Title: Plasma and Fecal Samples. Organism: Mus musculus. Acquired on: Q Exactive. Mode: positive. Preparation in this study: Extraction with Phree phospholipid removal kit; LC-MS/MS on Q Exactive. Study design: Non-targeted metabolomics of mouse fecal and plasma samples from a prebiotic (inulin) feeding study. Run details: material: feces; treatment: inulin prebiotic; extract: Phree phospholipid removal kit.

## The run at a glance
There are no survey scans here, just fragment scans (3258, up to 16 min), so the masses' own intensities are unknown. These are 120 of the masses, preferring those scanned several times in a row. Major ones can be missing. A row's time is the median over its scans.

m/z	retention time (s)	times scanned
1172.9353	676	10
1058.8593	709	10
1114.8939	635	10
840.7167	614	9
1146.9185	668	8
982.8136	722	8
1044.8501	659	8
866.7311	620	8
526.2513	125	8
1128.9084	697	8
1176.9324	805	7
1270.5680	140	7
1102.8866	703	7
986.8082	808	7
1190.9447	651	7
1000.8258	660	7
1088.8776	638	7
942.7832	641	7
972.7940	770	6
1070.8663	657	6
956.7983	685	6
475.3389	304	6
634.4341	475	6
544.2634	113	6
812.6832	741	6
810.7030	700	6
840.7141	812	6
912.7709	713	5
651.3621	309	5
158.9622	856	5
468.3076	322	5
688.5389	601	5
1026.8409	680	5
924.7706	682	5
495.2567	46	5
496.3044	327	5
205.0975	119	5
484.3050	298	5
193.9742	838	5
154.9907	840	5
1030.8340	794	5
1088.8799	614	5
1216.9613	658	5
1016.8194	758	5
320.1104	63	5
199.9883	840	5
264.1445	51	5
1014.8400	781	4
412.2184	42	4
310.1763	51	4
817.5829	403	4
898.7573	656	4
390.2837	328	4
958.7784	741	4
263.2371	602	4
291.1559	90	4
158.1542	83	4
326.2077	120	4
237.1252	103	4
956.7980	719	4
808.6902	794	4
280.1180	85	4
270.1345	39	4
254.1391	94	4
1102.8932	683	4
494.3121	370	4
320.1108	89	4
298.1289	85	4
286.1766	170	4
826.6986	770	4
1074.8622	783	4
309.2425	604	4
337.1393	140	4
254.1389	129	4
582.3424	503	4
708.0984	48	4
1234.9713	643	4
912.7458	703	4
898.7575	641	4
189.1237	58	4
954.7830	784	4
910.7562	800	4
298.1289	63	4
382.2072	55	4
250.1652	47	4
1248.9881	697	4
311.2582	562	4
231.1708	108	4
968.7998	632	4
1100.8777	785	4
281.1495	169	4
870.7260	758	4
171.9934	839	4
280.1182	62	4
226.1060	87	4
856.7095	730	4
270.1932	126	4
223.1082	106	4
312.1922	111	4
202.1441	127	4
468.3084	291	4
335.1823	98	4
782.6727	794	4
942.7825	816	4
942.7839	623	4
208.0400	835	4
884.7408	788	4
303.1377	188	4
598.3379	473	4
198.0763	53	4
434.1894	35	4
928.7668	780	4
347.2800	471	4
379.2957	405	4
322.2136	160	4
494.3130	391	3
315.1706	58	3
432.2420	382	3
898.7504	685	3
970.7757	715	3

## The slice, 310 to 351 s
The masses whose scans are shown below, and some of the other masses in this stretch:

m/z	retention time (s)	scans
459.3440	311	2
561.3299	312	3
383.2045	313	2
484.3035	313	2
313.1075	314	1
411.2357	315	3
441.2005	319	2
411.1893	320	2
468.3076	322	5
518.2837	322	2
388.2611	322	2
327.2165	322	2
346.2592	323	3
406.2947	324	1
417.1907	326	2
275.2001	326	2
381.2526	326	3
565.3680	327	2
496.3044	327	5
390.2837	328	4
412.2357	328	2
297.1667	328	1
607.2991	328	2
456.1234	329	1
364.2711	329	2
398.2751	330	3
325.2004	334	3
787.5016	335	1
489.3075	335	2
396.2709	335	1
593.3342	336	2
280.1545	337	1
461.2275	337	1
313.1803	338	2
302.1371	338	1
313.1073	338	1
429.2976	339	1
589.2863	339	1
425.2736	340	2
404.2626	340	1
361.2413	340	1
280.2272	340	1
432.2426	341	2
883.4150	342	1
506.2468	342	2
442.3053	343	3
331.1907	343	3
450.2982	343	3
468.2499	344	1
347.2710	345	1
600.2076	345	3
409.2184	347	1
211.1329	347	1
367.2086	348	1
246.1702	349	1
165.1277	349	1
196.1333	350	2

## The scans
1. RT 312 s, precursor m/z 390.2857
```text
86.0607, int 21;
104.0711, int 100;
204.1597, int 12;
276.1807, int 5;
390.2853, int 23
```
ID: Best formula C20H39NO6 as [M+H]+; not identified further.
Peak formulas, by exact mass: 86.0607 = C4H8NO+ | 104.0711 = C4H10NO2+ | 204.1597 = C10H22NO3+ (C10H18O3 lost) | 276.1807 = C13H26NO5+ (C7H14O lost) | 390.2853 = C20H40NO6+ (precursor)

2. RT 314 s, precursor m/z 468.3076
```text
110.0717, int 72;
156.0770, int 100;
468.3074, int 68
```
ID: The ion is C24H42N3O6+. Estimated probability 1.00. Class: Carboxylic acids and derivatives.
Peak formulas, by exact mass: 110.0717 = C5H8N3+ | 156.0770 = C6H10N3O2+ | 468.3074 = C24H42N3O6+ (precursor)

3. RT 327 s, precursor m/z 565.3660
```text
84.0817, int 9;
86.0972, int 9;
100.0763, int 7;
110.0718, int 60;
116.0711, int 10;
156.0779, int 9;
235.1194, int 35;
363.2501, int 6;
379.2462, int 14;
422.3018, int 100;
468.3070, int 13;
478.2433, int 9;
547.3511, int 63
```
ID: By mass alone: 116.0711 C5H10NO2+, 100.0763 C5H10NO+, 86.0972 C5H12N+, 84.0817 C5H10N+.

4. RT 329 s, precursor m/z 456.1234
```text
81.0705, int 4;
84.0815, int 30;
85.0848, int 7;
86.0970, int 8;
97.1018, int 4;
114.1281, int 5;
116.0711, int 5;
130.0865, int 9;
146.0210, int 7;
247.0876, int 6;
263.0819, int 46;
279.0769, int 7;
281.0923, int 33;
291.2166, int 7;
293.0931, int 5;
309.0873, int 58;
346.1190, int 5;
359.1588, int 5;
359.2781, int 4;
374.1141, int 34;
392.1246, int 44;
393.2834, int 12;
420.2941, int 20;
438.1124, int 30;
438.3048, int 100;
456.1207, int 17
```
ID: Mass differences fit H2O to 438.1124. By mass alone: 130.0865 C6H12NO2+, 116.0711 C5H10NO2+, 86.0970 C5H12N+, 84.0815 C5H10N+. Commonly read as 84.0815 (lysine or pipecolate immonium), though other structures fit.

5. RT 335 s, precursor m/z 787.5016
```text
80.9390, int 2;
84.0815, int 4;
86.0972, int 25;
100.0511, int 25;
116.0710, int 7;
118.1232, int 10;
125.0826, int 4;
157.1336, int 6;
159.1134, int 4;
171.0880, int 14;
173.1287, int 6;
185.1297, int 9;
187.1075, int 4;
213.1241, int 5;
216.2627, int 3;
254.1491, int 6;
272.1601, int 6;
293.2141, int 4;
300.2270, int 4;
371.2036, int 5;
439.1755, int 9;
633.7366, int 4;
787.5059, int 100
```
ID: By mass alone: 171.0880 C6H11N4O2+, 159.1134 C7H15N2O2+, 125.0826 C5H9N4+, 118.1232 C6H16NO+, 116.0710 C5H10NO2+, 86.0972 C5H12N+, 84.0815 C5H10N+. Commonly read as 86.0972 (leucine or isoleucine immonium), 84.0815 (lysine or pipecolate immonium), though other structures fit.

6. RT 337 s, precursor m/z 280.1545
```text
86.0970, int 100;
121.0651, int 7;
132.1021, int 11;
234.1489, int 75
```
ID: The ion is C15H22NO4+. Estimated probability 1.00. Class: Carboxylic acids and derivatives.
Peak formulas, by exact mass: 86.0970 = C5H12N+ (C10H10O4 lost) | 121.0651 = C8H9O+ (C7H13NO3 lost) | 132.1021 = C6H14NO2+ (C9H8O2 lost) | 234.1489 = C14H20NO2+ (CH2O2 lost)

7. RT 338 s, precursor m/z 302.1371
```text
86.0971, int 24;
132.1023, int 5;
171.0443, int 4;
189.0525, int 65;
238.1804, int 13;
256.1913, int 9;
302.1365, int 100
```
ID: C15H21NNaO4+; most likely C15H21NO4 as [M+Na]+. No structure assigned. Estimated probability 0.98. Class: Carboxylic acids and derivatives.
Peak formulas, by exact mass: 86.0971 = C5H12N+ | 132.1023 = C6H14NO2+ (C9H7NaO2 lost) | 189.0525 = C9H10NaO3+ (C6H11NO lost) | 302.1365 = C15H21NNaO4+ (precursor)

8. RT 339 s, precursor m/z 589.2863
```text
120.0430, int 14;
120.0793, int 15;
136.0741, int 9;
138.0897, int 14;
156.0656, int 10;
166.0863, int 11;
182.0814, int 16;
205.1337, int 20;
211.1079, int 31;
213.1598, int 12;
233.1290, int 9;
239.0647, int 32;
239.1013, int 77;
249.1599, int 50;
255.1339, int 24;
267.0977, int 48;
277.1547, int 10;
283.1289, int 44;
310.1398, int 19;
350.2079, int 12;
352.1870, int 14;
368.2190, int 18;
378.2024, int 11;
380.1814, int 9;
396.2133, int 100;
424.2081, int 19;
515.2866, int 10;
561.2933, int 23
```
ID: Best ion formula, uncertain: C29H41N4O9+. Estimated probability 0.50.
Peak formulas, by exact mass: 138.0897 = C6H10N4+• | 156.0656 = C7H10NO3+ | 166.0863 = C9H12NO2+ | 182.0814 = C9H12NO3+ | 205.1337 = C12H17N2O+ | 211.1079 = C10H15N2O3+ | 213.1598 = C11H21N2O2+ | 233.1290 = C13H17N2O2+ | 249.1599 = C14H21N2O2+ | 255.1339 = C12H19N2O4+ | 267.0977 = C12H15N2O5+ | 277.1547 = C15H21N2O3+ | 283.1289 = C13H19N2O5+ | 310.1398 = C14H20N3O5+ | 350.2079 = C18H28N3O4+ | 352.1870 = C17H26N3O5+ | 368.2190 = C18H30N3O5+ | 378.2024 = C19H28N3O5+ | 380.1814 = C18H26N3O6+ | 396.2133 = C19H30N3O6+ (C10H11NO3 lost) | 424.2081 = C20H30N3O7+ (C9H11NO2 lost) | 515.2866 = C27H39N4O6+ (C2H2O3 lost) | 561.2933 = C28H41N4O8+ (CO lost)

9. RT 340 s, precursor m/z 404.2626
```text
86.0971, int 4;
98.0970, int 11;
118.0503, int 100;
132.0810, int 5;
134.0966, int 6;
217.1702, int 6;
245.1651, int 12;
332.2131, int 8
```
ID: Ranked ion formulas (unconfirmed): C18H39NNaO7+ 0.24. By mass alone: 134.0966 C9H12N+, 118.0503 C4H8NO3+, 98.0970 C6H12N+.

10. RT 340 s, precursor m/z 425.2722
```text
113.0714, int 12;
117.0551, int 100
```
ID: Ranked ion formulas (unconfirmed): C16H37N6O7+ 0.18. By mass alone: 117.0551 C5H9O3+, 113.0714 C5H9N2O+.

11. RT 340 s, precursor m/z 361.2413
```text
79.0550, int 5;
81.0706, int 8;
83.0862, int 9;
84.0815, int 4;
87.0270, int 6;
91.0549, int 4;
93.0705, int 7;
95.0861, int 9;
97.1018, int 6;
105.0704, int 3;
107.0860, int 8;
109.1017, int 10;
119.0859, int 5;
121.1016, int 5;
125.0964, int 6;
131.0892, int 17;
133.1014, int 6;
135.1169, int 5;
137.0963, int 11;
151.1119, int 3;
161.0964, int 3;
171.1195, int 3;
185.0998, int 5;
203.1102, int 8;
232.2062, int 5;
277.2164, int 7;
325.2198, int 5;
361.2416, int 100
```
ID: Mass differences fit 2 H2O to 325.2198. By mass alone: 151.1119 C10H15O+, 137.0963 C9H13O+, 135.1169 C10H15+, 133.1014 C10H13+, 125.0964 C8H13O+, 121.1016 C9H13+, 119.0859 C9H11+, 109.1017 C8H13+, 107.0860 C8H11+, 105.0704 C8H9+, 97.1018 C7H13+, 95.0861 C7H11+, 93.0705 C7H9+, 91.0549 C7H7+, 84.0815 C5H10N+, 83.0862 C6H11+, 81.0706 C6H9+, 79.0550 C6H7+. Commonly read as 91.0549 (benzyl or tropylium), 84.0815 (lysine or pipecolate immonium), though other structures fit.

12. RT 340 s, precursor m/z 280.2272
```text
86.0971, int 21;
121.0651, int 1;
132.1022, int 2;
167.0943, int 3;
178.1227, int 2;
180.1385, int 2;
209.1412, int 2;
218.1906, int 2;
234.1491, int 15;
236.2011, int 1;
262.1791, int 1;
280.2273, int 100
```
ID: By mass alone: 132.1022 C6H14NO2+, 121.0651 C8H9O+, 86.0971 C5H12N+. Commonly read as 86.0971 (leucine or isoleucine immonium), though other structures fit.

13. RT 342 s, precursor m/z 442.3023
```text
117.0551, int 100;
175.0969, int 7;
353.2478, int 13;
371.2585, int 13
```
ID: Best ion formula, uncertain: C20H44NO9+. This ion alone may not settle the call. Estimated probability 0.59.
Peak formulas, by exact mass: 117.0551 = C5H9O3+ | 175.0969 = C8H15O4+

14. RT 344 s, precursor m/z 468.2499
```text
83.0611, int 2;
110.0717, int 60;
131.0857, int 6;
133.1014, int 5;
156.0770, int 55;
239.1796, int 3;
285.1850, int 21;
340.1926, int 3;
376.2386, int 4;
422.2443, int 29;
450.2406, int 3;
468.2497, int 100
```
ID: The ion is C26H34N3O5+. Estimated probability 0.99.
Peak formulas, by exact mass: 83.0611 = C4H7N2+ | 110.0717 = C5H8N3+ | 131.0857 = C10H11+ | 133.1014 = C10H13+ | 156.0770 = C6H10N3O2+ | 239.1796 = C18H23+ | 285.1850 = C19H25O2+ (C7H9N3O3 lost) | 340.1926 = C21H26NO3+ (C5H8N2O2 lost) | 376.2386 = C24H30N3O+ (C2H4O4 lost) | 422.2443 = C25H32N3O3+ (CH2O2 lost) | 450.2406 = C26H32N3O4+ (H2O lost) | 468.2497 = C26H34N3O5+ (precursor)

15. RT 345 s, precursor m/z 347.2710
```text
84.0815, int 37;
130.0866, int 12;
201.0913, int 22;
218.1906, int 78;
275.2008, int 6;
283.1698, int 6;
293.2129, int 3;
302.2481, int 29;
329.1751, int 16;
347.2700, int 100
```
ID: Best ion formula, uncertain: C21H35N2O2+. Estimated probability 0.72.
Peak formulas, by exact mass: 84.0815 = C5H10N+ | 130.0866 = C6H12NO2+ | 218.1906 = C15H24N+ (C6H11NO2 lost) | 275.2008 = C18H27O2+ (C3H8N2 lost) | 302.2481 = C20H32NO+ (CH3NO lost) | 347.2700 = C21H35N2O2+ (precursor)

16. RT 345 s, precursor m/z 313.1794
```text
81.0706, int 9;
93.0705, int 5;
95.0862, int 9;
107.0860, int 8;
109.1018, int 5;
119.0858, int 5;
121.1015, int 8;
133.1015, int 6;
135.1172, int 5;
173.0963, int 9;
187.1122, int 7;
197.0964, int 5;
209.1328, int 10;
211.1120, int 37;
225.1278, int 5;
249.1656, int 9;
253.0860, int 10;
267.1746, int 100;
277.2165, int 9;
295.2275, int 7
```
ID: The ion is C20H25O3+. Estimated probability 1.00.
Peak formulas, by exact mass: 81.0706 = C6H9+ | 93.0705 = C7H9+ | 95.0862 = C7H11+ | 107.0860 = C8H11+ | 109.1018 = C8H13+ | 119.0858 = C9H11+ (C11H14O3 lost) | 121.1015 = C9H13+ (C11H12O3 lost) | 133.1015 = C10H13+ (C10H12O3 lost) | 135.1172 = C10H15+ (C10H10O3 lost) | 173.0963 = C12H13O+ (C8H12O2 lost) | 187.1122 = C13H15O+ (C7H10O2 lost) | 197.0964 = C14H13O+ (C6H12O2 lost) | 209.1328 = C16H17+ (C4H8O3 lost) | 211.1120 = C15H15O+ (C5H10O2 lost) | 225.1278 = C16H17O+ (C4H8O2 lost) | 267.1746 = C19H23O+ (CH2O2 lost)

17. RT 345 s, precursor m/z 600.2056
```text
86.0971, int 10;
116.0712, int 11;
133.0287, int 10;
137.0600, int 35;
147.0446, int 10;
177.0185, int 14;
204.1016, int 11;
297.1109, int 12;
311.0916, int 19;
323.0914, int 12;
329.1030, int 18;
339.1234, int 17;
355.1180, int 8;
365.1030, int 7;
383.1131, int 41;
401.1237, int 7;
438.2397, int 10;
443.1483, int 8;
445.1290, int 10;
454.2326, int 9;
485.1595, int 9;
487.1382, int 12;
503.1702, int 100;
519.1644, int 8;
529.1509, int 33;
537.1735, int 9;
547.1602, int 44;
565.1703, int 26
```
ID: C30H34NO12+; most likely C30H30O12 as [M+NH4]+. No structure assigned. This scan alone may not settle the call. Estimated probability 0.80.
Peak formulas, by exact mass: 133.0287 = C8H5O2+ | 137.0600 = C8H9O2+ | 147.0446 = C9H7O2+ | 177.0185 = C9H5O4+ | 204.1016 = C12H14NO2+ | 311.0916 = C18H15O5+ | 323.0914 = C19H15O5+ | 329.1030 = C18H17O6+ | 339.1234 = C20H19O5+ | 355.1180 = C20H19O6+ | 365.1030 = C21H17O6+ | 383.1131 = C21H19O7+ | 401.1237 = C21H21O8+ (C9H13NO4 lost) | 443.1483 = C27H23O6+ | 485.1595 = C29H25O7+ | 487.1382 = C28H23O8+ | 503.1702 = C29H27O8+ | 519.1644 = C29H27O9+ | 529.1509 = C30H25O9+ | 547.1602 = C30H27O10+ (2 H2O + NH3 lost) | 565.1703 = C30H29O11+ (H2O + NH3 lost)

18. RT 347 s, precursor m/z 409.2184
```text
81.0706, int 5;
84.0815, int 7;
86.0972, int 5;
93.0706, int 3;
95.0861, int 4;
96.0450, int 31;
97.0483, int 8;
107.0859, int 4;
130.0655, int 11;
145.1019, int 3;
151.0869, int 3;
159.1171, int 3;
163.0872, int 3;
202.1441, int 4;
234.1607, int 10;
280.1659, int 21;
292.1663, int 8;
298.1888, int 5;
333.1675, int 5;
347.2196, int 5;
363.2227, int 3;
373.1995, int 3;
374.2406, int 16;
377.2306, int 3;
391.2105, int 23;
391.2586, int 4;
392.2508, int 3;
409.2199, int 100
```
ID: Ranked ion formulas (unconfirmed): C17H26N10NaO+ 0.66. If right, neutral C17H26N10O, [M+Na]+. Under C17H26N10NaO+: fragments: 391.2105 C17H24N10Na+, 163.0872 C9H11N2O+, 151.0869 C8H11N2O+, 130.0655 C9H8N+, 107.0859 C8H11+, 96.0450 C5H6NO+, 95.0861 C7H11+, 93.0706 C7H9+, 86.0972 C5H12N+, 84.0815 C5H10N+, 81.0706 C6H9+.

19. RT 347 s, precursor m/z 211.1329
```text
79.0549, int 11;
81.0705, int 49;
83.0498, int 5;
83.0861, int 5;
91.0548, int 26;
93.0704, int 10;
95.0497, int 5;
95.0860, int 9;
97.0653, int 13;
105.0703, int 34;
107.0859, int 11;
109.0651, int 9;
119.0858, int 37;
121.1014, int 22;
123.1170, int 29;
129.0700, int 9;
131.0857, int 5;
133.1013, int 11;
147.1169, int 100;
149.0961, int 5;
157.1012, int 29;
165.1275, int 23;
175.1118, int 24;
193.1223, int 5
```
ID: A weak lead: FA 12:2;O2, C12H20O4, [M+H-H2O]+. Estimated probability 0.50.
Peak formulas, by exact mass: 79.0549 = C6H7+ (C6H12O3 lost) | 81.0705 = C6H9+ (C6H10O3 lost) | 83.0498 = C5H7O+ (C7H12O2 lost) | 83.0861 = C6H11+ (C6H8O3 lost) | 91.0548 = C7H7+ (C5H12O3 lost) | 93.0704 = C7H9+ (C5H10O3 lost) | 95.0497 = C6H7O+ (C6H12O2 lost) | 95.0860 = C7H11+ (C5H8O3 lost) | 97.0653 = C6H9O+ (C6H10O2 lost) | 105.0703 = C8H9+ (C4H10O3 lost) | 107.0859 = C8H11+ (C4H8O3 lost) | 109.0651 = C7H9O+ (C5H10O2 lost) | 119.0858 = C9H11+ (C3H8O3 lost) | 121.1014 = C9H13+ (C3H6O3 lost) | 123.1170 = C9H15+ (C3H4O3 lost) | 129.0700 = C10H9+ | 131.0857 = C10H11+ | 133.1013 = C10H13+ (C2H6O3 lost) | 147.1169 = C11H15+ (CH2O2 + H2O lost) | 149.0961 = C10H13O+ (C2H6O2 lost) | 157.1012 = C12H13+ (3 H2O lost) | 165.1275 = C11H17O+ (CH2O2 lost) | 175.1118 = C12H15O+ (2 H2O lost) | 193.1223 = C12H17O2+ (H2O lost)

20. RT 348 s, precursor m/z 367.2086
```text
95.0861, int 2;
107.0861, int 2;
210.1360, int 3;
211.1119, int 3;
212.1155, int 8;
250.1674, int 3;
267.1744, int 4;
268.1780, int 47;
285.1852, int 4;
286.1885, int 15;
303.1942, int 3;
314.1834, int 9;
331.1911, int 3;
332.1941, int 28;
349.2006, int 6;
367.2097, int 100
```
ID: Ranked ion formulas (unconfirmed): C15H31N2O8+ 0.13.

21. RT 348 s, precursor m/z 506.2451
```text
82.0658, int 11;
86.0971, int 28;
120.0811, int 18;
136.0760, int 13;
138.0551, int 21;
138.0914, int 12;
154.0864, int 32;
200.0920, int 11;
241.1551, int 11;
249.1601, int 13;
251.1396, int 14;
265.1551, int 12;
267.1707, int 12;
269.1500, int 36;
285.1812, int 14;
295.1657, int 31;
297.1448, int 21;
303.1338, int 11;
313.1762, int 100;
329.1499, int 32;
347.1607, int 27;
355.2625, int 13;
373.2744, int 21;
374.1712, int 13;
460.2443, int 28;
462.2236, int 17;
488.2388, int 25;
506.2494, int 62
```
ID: By mass alone: 154.0864 C8H12NO2+, 138.0551 C7H8NO2+, 136.0760 C8H10NO+, 120.0811 C8H10N+, 86.0971 C5H12N+, 82.0658 C5H8N+. Commonly read as 120.0811 (phenylalanine immonium), 86.0971 (leucine or isoleucine immonium), though other structures fit.

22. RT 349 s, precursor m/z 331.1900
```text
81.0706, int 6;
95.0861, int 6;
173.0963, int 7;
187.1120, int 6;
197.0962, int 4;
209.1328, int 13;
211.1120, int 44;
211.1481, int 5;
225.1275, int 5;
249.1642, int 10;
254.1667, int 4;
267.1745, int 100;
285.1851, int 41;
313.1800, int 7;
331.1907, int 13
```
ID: Tentatively 15-Hydroxy-7-oxodehydroabietic acid, CC(C)(O)c1ccc2c(c1)C(=O)CC1C(C)(C(=O)O)CCCC21C or a related isomer (C20H26O4, [M+H]+). Estimated probability 0.67. Class: Prenol lipids.
Peak formulas, by exact mass: 81.0706 = C6H9+ | 95.0861 = C7H11+ | 173.0963 = C12H13O+ (C8H14O3 lost) | 187.1120 = C13H15O+ (C7H12O3 lost) | 197.0962 = C14H13O+ (C6H14O3 lost) | 209.1328 = C16H17+ (C4H10O4 lost) | 211.1120 = C15H15O+ (C5H12O3 lost) | 211.1481 = C16H19+ (C4H8O4 lost) | 225.1275 = C16H17O+ (C4H10O3 lost) | 249.1642 = C19H21+ | 267.1745 = C19H23O+ (CH2O2 + H2O lost) | 285.1851 = C19H25O2+ (CH2O2 lost) | 313.1800 = C20H25O3+ (H2O lost) | 331.1907 = C20H27O4+ (precursor)
Ranked candidates for C20H26O4 [M+H]+: 15-Hydroxy-7-oxodehydroabietic acid, CC(C)(O)c1ccc2c(c1)C(=O)CC1C(C)(C(=O)O)CCCC21C 24% | C=C(CO)c1ccc2c(c1)C(O)CC1C(C)(C(=O)O)CCCC21C 12% | not listed 64%

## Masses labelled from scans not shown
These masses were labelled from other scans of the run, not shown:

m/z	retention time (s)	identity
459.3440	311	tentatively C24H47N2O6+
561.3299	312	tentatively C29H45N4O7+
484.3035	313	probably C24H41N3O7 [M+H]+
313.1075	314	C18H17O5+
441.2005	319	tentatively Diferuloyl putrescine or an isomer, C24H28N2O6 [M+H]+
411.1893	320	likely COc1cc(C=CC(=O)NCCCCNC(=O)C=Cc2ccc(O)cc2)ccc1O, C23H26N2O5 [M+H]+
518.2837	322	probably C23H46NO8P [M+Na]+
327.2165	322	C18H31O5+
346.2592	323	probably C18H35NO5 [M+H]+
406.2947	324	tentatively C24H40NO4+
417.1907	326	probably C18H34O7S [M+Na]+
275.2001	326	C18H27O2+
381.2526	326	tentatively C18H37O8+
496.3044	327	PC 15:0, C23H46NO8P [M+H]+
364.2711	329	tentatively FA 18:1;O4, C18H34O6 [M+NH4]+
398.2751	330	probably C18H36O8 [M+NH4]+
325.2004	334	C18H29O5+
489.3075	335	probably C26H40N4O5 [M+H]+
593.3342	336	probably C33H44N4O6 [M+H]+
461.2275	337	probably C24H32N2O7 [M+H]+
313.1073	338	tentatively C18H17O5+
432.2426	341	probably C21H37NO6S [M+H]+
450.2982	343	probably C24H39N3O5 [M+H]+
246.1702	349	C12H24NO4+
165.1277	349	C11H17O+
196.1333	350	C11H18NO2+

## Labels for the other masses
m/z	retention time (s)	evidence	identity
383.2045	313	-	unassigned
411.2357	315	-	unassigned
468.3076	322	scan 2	C24H42N3O6+
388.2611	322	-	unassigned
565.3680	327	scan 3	unassigned
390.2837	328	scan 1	probably C20H39NO6 [M+H]+
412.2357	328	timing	probably [M+NH4]+ of the molecule that gives 417.1907 (C18H34O7S)
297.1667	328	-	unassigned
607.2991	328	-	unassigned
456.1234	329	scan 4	unassigned
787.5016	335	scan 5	unassigned
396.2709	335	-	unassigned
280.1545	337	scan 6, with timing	probably [M+H]+ of the molecule that gives 302.1371 (C15H21NO4)
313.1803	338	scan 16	C20H25O3+
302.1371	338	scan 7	probably C15H21NO4 [M+Na]+
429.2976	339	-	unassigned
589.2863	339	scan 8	tentatively C29H41N4O9+
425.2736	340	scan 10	unassigned
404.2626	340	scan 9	unassigned
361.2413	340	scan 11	unassigned
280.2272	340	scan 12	unassigned
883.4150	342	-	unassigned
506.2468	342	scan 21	unassigned
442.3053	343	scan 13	tentatively C20H44NO9+
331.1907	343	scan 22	tentatively 15-Hydroxy-7-oxodehydroabietic acid or an isomer, C20H26O4 [M+H]+
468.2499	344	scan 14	C26H34N3O5+
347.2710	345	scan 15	tentatively C21H35N2O2+
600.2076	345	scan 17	probably C30H30O12 [M+NH4]+
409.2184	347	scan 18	unassigned
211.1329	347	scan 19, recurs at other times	tentatively FA 12:2;O2, C12H20O4 [M+H-H2O]+ (perhaps background, or a peak's tail)
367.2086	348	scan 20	unassigned

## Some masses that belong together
- At 326 s, 2 masses probably come from one molecule, C18H34O7S: 417.1907 [M+Na]+ and 412.2357 [M+NH4]+.
- At 338 s, 2 masses probably come from one molecule, C15H21NO4: 302.1371 [M+Na]+ and 280.1545 [M+H]+.